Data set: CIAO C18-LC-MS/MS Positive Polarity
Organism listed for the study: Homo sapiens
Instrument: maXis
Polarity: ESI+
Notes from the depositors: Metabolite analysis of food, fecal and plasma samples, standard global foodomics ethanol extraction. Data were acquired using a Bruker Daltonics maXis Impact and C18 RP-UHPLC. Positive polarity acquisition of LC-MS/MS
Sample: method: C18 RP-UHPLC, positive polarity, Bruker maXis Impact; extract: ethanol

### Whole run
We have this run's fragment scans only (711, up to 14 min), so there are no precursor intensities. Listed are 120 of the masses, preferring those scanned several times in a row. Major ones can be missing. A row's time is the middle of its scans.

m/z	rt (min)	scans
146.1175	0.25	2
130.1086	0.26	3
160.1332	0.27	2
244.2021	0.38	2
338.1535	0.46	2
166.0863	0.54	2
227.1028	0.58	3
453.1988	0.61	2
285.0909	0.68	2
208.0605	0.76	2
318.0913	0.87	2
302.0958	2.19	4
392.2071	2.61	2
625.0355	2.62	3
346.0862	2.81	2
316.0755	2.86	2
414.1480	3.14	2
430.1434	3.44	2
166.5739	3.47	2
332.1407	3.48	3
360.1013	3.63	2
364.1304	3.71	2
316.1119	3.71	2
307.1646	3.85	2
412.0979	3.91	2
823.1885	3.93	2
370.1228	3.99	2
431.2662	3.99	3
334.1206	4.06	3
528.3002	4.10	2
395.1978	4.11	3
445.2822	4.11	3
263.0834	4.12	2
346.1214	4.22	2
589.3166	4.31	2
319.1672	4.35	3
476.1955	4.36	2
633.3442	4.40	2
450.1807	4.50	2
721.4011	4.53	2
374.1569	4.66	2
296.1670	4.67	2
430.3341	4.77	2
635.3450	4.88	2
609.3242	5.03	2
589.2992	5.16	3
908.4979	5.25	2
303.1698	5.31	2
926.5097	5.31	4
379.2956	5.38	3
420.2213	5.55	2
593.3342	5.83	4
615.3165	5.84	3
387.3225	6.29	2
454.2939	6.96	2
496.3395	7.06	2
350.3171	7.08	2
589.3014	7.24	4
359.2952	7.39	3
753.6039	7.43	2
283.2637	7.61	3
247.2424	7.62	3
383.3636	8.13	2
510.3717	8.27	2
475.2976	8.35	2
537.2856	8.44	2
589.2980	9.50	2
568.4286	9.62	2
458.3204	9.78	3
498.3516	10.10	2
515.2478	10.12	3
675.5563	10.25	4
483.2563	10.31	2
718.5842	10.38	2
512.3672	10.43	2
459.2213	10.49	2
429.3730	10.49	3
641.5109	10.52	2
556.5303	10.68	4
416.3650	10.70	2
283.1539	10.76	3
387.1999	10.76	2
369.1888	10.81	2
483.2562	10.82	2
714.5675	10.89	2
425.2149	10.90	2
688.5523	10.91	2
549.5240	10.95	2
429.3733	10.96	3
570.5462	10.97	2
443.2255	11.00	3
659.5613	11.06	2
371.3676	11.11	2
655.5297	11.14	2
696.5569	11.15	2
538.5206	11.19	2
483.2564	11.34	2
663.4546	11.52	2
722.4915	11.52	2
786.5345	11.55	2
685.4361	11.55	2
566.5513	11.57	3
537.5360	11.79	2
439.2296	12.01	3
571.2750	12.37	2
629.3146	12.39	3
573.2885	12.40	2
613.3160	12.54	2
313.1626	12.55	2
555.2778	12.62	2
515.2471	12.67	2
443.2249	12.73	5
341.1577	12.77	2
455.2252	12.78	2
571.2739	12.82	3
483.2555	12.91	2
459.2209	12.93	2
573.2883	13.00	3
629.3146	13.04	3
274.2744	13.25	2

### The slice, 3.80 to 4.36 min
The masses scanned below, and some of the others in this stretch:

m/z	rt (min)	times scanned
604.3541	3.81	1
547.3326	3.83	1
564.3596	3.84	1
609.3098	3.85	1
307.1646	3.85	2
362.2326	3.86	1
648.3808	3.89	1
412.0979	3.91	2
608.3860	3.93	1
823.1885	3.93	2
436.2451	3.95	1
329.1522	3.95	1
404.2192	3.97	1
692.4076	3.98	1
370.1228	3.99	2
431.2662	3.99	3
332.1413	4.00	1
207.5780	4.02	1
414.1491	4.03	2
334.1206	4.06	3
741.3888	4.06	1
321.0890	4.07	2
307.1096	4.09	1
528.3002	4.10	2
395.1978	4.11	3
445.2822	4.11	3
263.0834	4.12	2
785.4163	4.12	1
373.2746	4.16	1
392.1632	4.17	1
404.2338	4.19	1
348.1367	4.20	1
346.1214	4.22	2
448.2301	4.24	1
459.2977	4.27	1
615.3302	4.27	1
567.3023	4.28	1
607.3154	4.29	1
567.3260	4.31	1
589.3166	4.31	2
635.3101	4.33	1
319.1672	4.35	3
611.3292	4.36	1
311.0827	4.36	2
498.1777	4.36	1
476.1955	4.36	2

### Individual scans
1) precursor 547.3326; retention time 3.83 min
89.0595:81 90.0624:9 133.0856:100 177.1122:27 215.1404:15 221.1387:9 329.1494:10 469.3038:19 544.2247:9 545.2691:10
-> Likely dodecaethylene glycol, OCCOCCOCCOCCOCCOCCOCCOCCOCCOCCOCCOCCO (C24H50O13, [M+H]+).
Fragment ions: 89.0595 = C4H9O2+ from *CCOCCO; 133.0856 = C6H13O3+ from *CCOCCOCCO; 177.1122 = C8H17O4+ from *CCOCCOCCOCCO; 221.1387 = C10H21O5+ from *CCOCCOCCOCCOCCO
Structure candidates for C24H50O13 [M+H]+, most likely first: 0.81 dodecaethylene glycol, OCCOCCOCCOCCOCCOCCOCCOCCOCCOCCOCCOCCO; 0.06 OCCOCCOCCOCCOCCOCCCCOCCOCCOCCOCCOCCOO; 0.13 none of these

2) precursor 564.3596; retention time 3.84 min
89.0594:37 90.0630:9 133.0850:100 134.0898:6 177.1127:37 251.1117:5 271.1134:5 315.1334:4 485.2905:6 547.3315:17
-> Comes out with scan 1, and the two masses fit one molecule, C24H50O13, as [M+H]+ there and [M+NH4]+ here. Likely dodecaethylene glycol, OCCOCCOCCOCCOCCOCCOCCOCCOCCOCCOCCOCCO (C24H50O13, [M+NH4]+).
Fragment ions: 89.0594 = C4H9O2+ from *CCOCCO; 133.0850 = C6H13O3+ from *CCOCCOCCO; 177.1127 = C8H17O4+ from *CCOCCOCCOCCO; 251.1117 = C10H19O7+; 547.3315 = C24H51O13+ loss of NH3
Structure candidates for C24H50O13 [M+NH4]+, most likely first: 0.78 dodecaethylene glycol, OCCOCCOCCOCCOCCOCCOCCOCCOCCOCCOCCOCCO; 0.07 OCCOCCOCCOCCOCCOCCCCOCCOCCOCCOCCOCCOO; 0.04 COC(COCCOCCOCCOCCOCCOCCOCCOCCOCCOCCO)OC; 0.11 none of these

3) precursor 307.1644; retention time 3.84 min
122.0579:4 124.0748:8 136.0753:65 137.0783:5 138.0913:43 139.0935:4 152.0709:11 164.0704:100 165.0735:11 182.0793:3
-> Ion formula probably C16H23N2O4+. A better scan would help confirm this.
Fragment ions: 124.0748 = C7H10NO+; 136.0753 = C8H10NO+; 138.0913 = C8H12NO+; 152.0709 = C8H10NO2+; 164.0704 = C9H10NO2+

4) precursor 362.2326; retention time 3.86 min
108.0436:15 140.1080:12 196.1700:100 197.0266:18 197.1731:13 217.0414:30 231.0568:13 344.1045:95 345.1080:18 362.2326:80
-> Ion formula probably C21H32NO4+.

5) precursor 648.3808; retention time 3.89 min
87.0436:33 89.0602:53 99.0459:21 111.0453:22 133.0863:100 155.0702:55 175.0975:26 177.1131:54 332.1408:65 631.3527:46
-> Ion formula probably C28H58NO15+.
Fragment ions: 87.0436 = C4H7O2+; 89.0602 = C4H9O2+; 133.0863 = C6H13O3+; 155.0702 = C8H11O3+; 332.1408 = C22H20O3+•; 631.3527 = C28H55O15+ loss of NH3

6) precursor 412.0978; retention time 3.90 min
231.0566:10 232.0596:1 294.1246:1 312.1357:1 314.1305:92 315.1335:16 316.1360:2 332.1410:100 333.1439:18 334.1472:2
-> Likely sulfociprofloxacin, O=C(O)c1cn(C2CC2)c2cc(N3CCN(S(=O)(=O)O)CC3)c(F)cc2c1=O (C17H18FN3O6S, [M+H]+).
Fragment ions: 231.0566 = C12H8FN2O2+; 314.1305 = C17H17FN3O2+ loss of H2O4S; 332.1410 = C17H19FN3O3+ from *N1CCN(c2cc3c(cc2F)c(=O)c(C(=O)O)cn3C2CC2)CC1
Structure candidates for C17H18FN3O6S [M+H]+, most likely first: 0.77 sulfociprofloxacin, O=C(O)c1cn(C2CC2)c2cc(N3CCN(S(=O)(=O)O)CC3)c(F)cc2c1=O; 0.23 none of these

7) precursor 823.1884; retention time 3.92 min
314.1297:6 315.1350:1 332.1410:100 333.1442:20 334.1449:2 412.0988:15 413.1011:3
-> Appears at about the same time as scan 6, and the two masses fit one molecule, C17H18FN3O6S, as [M+H]+ there and [2M+H]+ here. So this ion is probably C34H37F2N6O12S2+.

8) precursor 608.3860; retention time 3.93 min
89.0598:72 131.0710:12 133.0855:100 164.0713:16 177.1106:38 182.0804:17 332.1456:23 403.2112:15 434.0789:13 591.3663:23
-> Likely HO-PEG13-OH, OCCOCCOCCOCCOCCOCCOCCOCCOCCOCCOCCOCCOCCO (C26H54O14, [M+NH4]+). Class: Organooxygen compounds.
Fragment ions: 89.0598 = C4H9O2+ from *CCOCCO; 131.0710 = C6H11O3+; 133.0855 = C6H13O3+ from *CCOCCOCCO; 164.0713 = C9H10NO2+; 182.0804 = C9H12NO3+; 332.1456 = C15H24O8+•
Structure candidates for C26H54O14 [M+NH4]+, most likely first: 0.85 HO-PEG13-OH, OCCOCCOCCOCCOCCOCCOCCOCCOCCOCCOCCOCCOCCO; 0.15 none of these

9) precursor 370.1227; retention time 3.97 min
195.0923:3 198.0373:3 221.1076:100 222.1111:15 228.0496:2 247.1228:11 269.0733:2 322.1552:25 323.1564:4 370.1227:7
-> C19H20N3O3S+; most likely C19H19N3O3S as [M+H]+. No structure assigned.
Fragment ions: 221.1076 = C15H13N2+; 247.1228 = C17H15N2+; 322.1552 = C19H20N3O2+ loss of OS; 370.1227 = C19H20N3O3S+ precursor
Structure candidates for C19H19N3O3S [M+H]+, most likely first: 0.22 O=C(O)CN1CCN(C2=Nc3ccccc3S(=O)c3ccccc32)CC1 (in silico); 0.78 none of these

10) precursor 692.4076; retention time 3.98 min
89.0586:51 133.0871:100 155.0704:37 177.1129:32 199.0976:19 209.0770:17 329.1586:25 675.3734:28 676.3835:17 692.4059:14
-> Composition C30H62NO16+; not identified further. A better scan would help confirm this.

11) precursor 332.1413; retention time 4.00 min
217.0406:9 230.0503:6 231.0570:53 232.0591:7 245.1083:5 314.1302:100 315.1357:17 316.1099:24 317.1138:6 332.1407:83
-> C17H19FN3O3+; most likely C17H18FN3O3 as [M+H]+. No structure assigned.
Fragment ions: 217.0406 = C11H6FN2O2+; 231.0570 = C12H8FN2O2+; 314.1302 = C17H17FN3O2+ loss of H2O; 316.1099 = C16H15FN3O3+ loss of CH4; 332.1407 = C17H19FN3O3+ precursor

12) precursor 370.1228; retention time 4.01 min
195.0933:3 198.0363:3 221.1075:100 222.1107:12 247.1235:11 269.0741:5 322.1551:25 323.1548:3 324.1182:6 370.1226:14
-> C19H20N3O3S+; most likely C19H19N3O3S as [M+H]+. No structure assigned.
Fragment ions: 221.1075 = C15H13N2+; 247.1235 = C17H15N2+; 269.0741 = C15H13N2OS+; 322.1551 = C19H20N3O2+ loss of OS; 370.1226 = C19H20N3O3S+ precursor
Structure candidates for C19H19N3O3S [M+H]+, most likely first: 0.22 O=C(O)CN1CCN(C2=Nc3ccccc3S(=O)c3ccccc32)CC1 (in silico); 0.78 none of these

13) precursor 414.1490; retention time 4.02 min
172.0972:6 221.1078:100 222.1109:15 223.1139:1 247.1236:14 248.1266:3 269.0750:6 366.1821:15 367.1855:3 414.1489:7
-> C21H24N3O4S+; most likely C21H23N3O4S as [M+H]+. No structure assigned.

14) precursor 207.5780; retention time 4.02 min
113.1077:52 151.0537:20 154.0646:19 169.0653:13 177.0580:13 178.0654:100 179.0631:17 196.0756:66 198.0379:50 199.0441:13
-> Unknown.

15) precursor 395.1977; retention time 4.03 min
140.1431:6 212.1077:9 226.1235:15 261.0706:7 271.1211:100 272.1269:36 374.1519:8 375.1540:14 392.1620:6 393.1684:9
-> Ion formula probably C23H27N2O4+. A better scan would help confirm this.
Fragment ions: 140.1431 = C9H18N+; 212.1077 = C14H14NO+; 226.1235 = C15H16NO+; 271.1211 = C16H17NO3+•

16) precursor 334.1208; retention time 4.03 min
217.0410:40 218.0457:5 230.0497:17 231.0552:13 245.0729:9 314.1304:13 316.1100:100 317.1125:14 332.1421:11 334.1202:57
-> C16H17FN3O4+; most likely C16H16FN3O4 as [M+H]+. No structure assigned.
Fragment ions: 217.0410 = C11H6FN2O2+; 245.0729 = C13H10FN2O2+ loss of C3H7NO2; 316.1100 = C16H15FN3O3+ loss of H2O; 334.1202 = C16H17FN3O4+ precursor
Structure candidates for C16H16FN3O4 [M+H]+, most likely first: 0.17 O=CNCCNc1cc2c(cc1F)c(=O)c(C(=O)O)cn2C1CC1 (in silico); 0.08 CC1COc2c(N3CC(N)C3)c(F)cc3c(=O)c(C(=O)O)cn1c23; 0.75 none of these

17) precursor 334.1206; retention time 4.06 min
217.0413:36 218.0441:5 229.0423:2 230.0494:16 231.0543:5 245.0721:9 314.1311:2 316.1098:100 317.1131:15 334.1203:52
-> C16H17FN3O4+; most likely C16H16FN3O4 as [M+H]+. No structure assigned. Class: Quinolines and derivatives.
Fragment ions: 217.0413 = C11H6FN2O2+; 230.0494 = C12H7FN2O2+•; 245.0721 = C13H10FN2O2+ loss of C3H7NO2; 316.1098 = C16H15FN3O3+ loss of H2O; 334.1203 = C16H17FN3O4+ precursor
Structure candidates for C16H16FN3O4 [M+H]+, most likely first: 0.17 O=CNCCNc1cc2c(cc1F)c(=O)c(C(=O)O)cn2C1CC1 (in silico); 0.08 CC1COc2c(N3CC(N)C3)c(F)cc3c(=O)c(C(=O)O)cn1c23; 0.75 none of these

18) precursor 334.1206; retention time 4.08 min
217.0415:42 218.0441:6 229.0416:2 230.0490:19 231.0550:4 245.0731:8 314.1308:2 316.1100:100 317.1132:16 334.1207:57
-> C16H17FN3O4+; most likely C16H16FN3O4 as [M+H]+. No structure assigned.
Fragment ions: 217.0415 = C11H6FN2O2+; 230.0490 = C12H7FN2O2+•; 316.1100 = C16H15FN3O3+ loss of H2O; 334.1207 = C16H17FN3O4+ precursor
Structure candidates for C16H16FN3O4 [M+H]+, most likely first: 0.17 O=CNCCNc1cc2c(cc1F)c(=O)c(C(=O)O)cn2C1CC1 (in silico); 0.08 CC1COc2c(N3CC(N)C3)c(F)cc3c(=O)c(C(=O)O)cn1c23; 0.75 none of these

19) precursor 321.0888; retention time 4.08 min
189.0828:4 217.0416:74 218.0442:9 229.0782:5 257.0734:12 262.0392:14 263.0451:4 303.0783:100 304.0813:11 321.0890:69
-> Likely metal adduct ion.

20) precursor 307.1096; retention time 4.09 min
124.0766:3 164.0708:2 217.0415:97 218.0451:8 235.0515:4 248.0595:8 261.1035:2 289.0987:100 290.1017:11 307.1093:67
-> C15H16FN2O4+; most likely C15H15FN2O4 as [M+H]+. No structure assigned. Class: Quinolines and derivatives.
Fragment ions: 217.0415 = C11H6FN2O2+ loss of C4H10O2; 235.0515 = C11H8FN2O3+ loss of C4H8O; 289.0987 = C15H14FN2O3+ loss of H2O; 307.1093 = C15H16FN2O4+ precursor

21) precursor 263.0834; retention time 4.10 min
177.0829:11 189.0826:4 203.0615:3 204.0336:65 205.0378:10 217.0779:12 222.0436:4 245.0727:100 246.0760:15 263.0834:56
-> C13H12FN2O3+; most likely C13H11FN2O3 as [M+H]+. No structure assigned. Class: Quinolines and derivatives.
Fragment ions: 177.0829 = C10H10FN2+ loss of C3H2O3; 189.0826 = C11H10FN2+ loss of C2H2O3; 204.0336 = C10H5FN2O2+•; 217.0779 = C12H10FN2O+ loss of CH2O2; 245.0727 = C13H10FN2O2+ loss of H2O; 263.0834 = C13H12FN2O3+ precursor
Structure candidates for C13H11FN2O3 [M+H]+, most likely first: 0.38 Nc1cc2c(cc1F)c(=O)c(C(=O)O)cn2C1CC1; 0.62 none of these

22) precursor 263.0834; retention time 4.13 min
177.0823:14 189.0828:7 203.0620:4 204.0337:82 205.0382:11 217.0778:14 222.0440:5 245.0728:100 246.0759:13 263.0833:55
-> C13H12FN2O3+; most likely C13H11FN2O3 as [M+H]+. No structure assigned.
Fragment ions: 177.0823 = C10H10FN2+ loss of C3H2O3; 189.0828 = C11H10FN2+ loss of C2H2O3; 203.0620 = C11H8FN2O+ loss of C2H4O2; 204.0337 = C10H5FN2O2+•; 217.0778 = C12H10FN2O+ loss of CH2O2; 245.0728 = C13H10FN2O2+ loss of H2O; 263.0833 = C13H12FN2O3+ precursor
Structure candidates for C13H11FN2O3 [M+H]+, most likely first: 0.38 Nc1cc2c(cc1F)c(=O)c(C(=O)O)cn2C1CC1; 0.62 none of these

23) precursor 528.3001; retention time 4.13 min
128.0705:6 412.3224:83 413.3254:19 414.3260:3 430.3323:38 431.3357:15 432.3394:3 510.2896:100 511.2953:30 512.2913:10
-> C27H46NO7S+; most likely C27H45NO7S as [M+H]+. No structure assigned.
Fragment ions: 128.0705 = C6H10NO2+; 412.3224 = C24H46NO2S+; 430.3323 = C27H44NO3+ loss of H2O4S; 510.2896 = C27H44NO6S+ loss of H2O

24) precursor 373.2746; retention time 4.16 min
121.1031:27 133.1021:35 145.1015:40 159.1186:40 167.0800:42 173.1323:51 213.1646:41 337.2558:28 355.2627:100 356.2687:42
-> Composition C24H37O3+; not identified further.
Fragment ions: 133.1021 = C10H13+; 145.1015 = C11H13+; 173.1323 = C13H17+; 213.1646 = C16H21+; 355.2627 = C24H35O2+ loss of H2O

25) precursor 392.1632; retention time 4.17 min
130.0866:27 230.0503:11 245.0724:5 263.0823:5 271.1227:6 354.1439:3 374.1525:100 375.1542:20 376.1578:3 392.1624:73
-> Losses from the precursor: H2O to 374.1525. Fragments with one fitting formula: 130.0866 C6H12NO2+. Ranked ion formulas (unconfirmed): C19H26N3O4S+ 0.11.

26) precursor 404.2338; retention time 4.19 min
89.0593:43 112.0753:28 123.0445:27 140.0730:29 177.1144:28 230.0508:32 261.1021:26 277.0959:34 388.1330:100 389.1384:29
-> Fragments with one fitting formula: 89.0593 C4H9O2+.

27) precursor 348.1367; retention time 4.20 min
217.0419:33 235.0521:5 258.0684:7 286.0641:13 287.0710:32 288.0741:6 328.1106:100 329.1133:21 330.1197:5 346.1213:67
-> Ranked ion formulas (unconfirmed): C18H23NO4P+ 0.70; C19H23ClNO3+ 0.13. If right, neutral C18H22NO4P, [M+H]+.

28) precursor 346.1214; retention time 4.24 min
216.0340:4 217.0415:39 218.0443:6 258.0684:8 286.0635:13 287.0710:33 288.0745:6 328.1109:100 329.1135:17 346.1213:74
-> Composition C17H17FN3O4+; not identified further.

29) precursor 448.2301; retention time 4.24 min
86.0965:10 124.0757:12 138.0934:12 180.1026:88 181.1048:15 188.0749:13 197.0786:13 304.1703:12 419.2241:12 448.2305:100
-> Fragments with one fitting formula: 124.0757 C7H10NO+, 86.0965 C5H12N+.

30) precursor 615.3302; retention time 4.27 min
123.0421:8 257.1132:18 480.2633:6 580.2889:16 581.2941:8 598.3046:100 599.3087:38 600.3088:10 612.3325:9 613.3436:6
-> Unassigned.

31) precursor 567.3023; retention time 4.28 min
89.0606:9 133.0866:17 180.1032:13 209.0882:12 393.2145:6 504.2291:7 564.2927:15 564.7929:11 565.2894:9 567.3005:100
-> Unassigned.

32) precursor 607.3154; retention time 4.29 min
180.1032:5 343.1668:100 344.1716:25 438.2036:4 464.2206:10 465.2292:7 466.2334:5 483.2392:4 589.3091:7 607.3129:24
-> C33H43N4O7+; most likely C33H42N4O7 as [M+H]+. No structure assigned.
Fragment ions: 343.1668 = C22H21N3O+•; 464.2206 = C31H30NO3+; 466.2334 = C26H32N3O5+; 483.2392 = C28H35O7+; 607.3129 = C33H43N4O7+ precursor

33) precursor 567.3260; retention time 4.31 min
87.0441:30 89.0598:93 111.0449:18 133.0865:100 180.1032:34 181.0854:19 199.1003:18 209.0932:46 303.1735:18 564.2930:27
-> Fragments with one fitting formula: 133.0865 C6H13O3+, 89.0598 C4H9O2+, 87.0441 C4H7O2+.

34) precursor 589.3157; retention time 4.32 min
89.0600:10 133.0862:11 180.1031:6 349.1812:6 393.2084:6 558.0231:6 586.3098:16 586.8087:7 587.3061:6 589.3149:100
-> Fragments with one fitting formula: 133.0862 C6H13O3+, 89.0600 C4H9O2+.

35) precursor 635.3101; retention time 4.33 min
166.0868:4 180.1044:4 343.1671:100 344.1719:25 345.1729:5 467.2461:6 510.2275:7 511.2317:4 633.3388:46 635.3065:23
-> Ion formula probably C34H43N4O8+. A better scan would help confirm this.
Fragment ions: 166.0868 = C9H12NO2+; 343.1671 = C22H21N3O+•; 510.2275 = C32H32NO5+; 635.3065 = C34H43N4O8+ precursor

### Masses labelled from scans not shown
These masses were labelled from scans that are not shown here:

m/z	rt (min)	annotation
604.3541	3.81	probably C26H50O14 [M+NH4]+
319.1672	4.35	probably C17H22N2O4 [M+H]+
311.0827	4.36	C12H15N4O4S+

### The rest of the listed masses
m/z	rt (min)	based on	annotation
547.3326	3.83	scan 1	likely dodecaethylene glycol, C24H50O13 [M+H]+, usually a lab contaminant
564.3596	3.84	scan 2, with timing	probably [M+NH4]+ of the molecule that gives 547.3326 (likely dodecaethylene glycol), usually a lab contaminant
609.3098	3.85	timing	probably [M+Na]+ of the molecule that gives 604.3541 (C26H50O14)
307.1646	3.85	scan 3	tentatively C16H23N2O4+
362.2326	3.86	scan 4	tentatively C21H32NO4+
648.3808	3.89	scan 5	tentatively C28H58NO15+
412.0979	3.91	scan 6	likely sulfociprofloxacin, C17H18FN3O6S [M+H]+
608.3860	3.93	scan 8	likely HO-PEG13-OH, C26H54O14 [M+NH4]+, usually a lab contaminant
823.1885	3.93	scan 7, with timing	probably [2M+H]+ of the molecule that gives 412.0979 (likely sulfociprofloxacin)
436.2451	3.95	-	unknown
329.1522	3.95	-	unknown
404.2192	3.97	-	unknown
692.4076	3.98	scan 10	probably C30H62NO16+
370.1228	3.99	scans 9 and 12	probably C19H19N3O3S [M+H]+
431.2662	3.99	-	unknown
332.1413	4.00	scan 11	probably C17H18FN3O3 [M+H]+
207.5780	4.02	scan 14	unknown
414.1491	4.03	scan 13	probably C21H23N3O4S [M+H]+
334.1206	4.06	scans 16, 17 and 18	probably C16H16FN3O4 [M+H]+
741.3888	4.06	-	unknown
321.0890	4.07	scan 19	probably a metal adduct ion
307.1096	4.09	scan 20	probably C15H15FN2O4 [M+H]+
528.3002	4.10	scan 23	probably C27H45NO7S [M+H]+
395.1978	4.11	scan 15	tentatively C23H27N2O4+
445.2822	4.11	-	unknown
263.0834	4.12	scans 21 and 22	probably C13H11FN2O3 [M+H]+
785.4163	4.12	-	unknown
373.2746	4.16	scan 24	C24H37O3+
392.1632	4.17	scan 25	unknown
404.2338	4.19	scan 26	unknown
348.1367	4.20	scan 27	unknown
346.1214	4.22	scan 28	probably C17H17FN3O4+
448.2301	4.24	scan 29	unknown
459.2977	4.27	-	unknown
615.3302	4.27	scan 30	unknown
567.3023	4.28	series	likely an ethoxylated polymer, one of a series with steps of C2H4O
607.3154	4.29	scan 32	probably C33H42N4O7 [M+H]+
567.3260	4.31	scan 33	unknown
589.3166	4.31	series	likely an ethoxylated polymer, one of a series with steps of C2H4O
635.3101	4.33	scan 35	tentatively C34H43N4O8+
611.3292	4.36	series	likely an ethoxylated polymer, one of a series with steps of C2H4O
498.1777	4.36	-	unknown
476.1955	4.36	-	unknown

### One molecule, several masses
- At 3.81 min, 2 masses probably come from one molecule, C26H50O14: 604.3541 [M+NH4]+ and 609.3098 [M+Na]+.
- At 3.83 min, 2 masses probably come from one molecule, likely dodecaethylene glycol (C24H50O13), usually a lab contaminant: 547.3326 [M+H]+ and 564.3596 [M+NH4]+.
- At 3.91 min, 2 masses probably come from one molecule, likely sulfociprofloxacin (C17H18FN3O6S): 412.0979 [M+H]+ and 823.1885 [2M+H]+.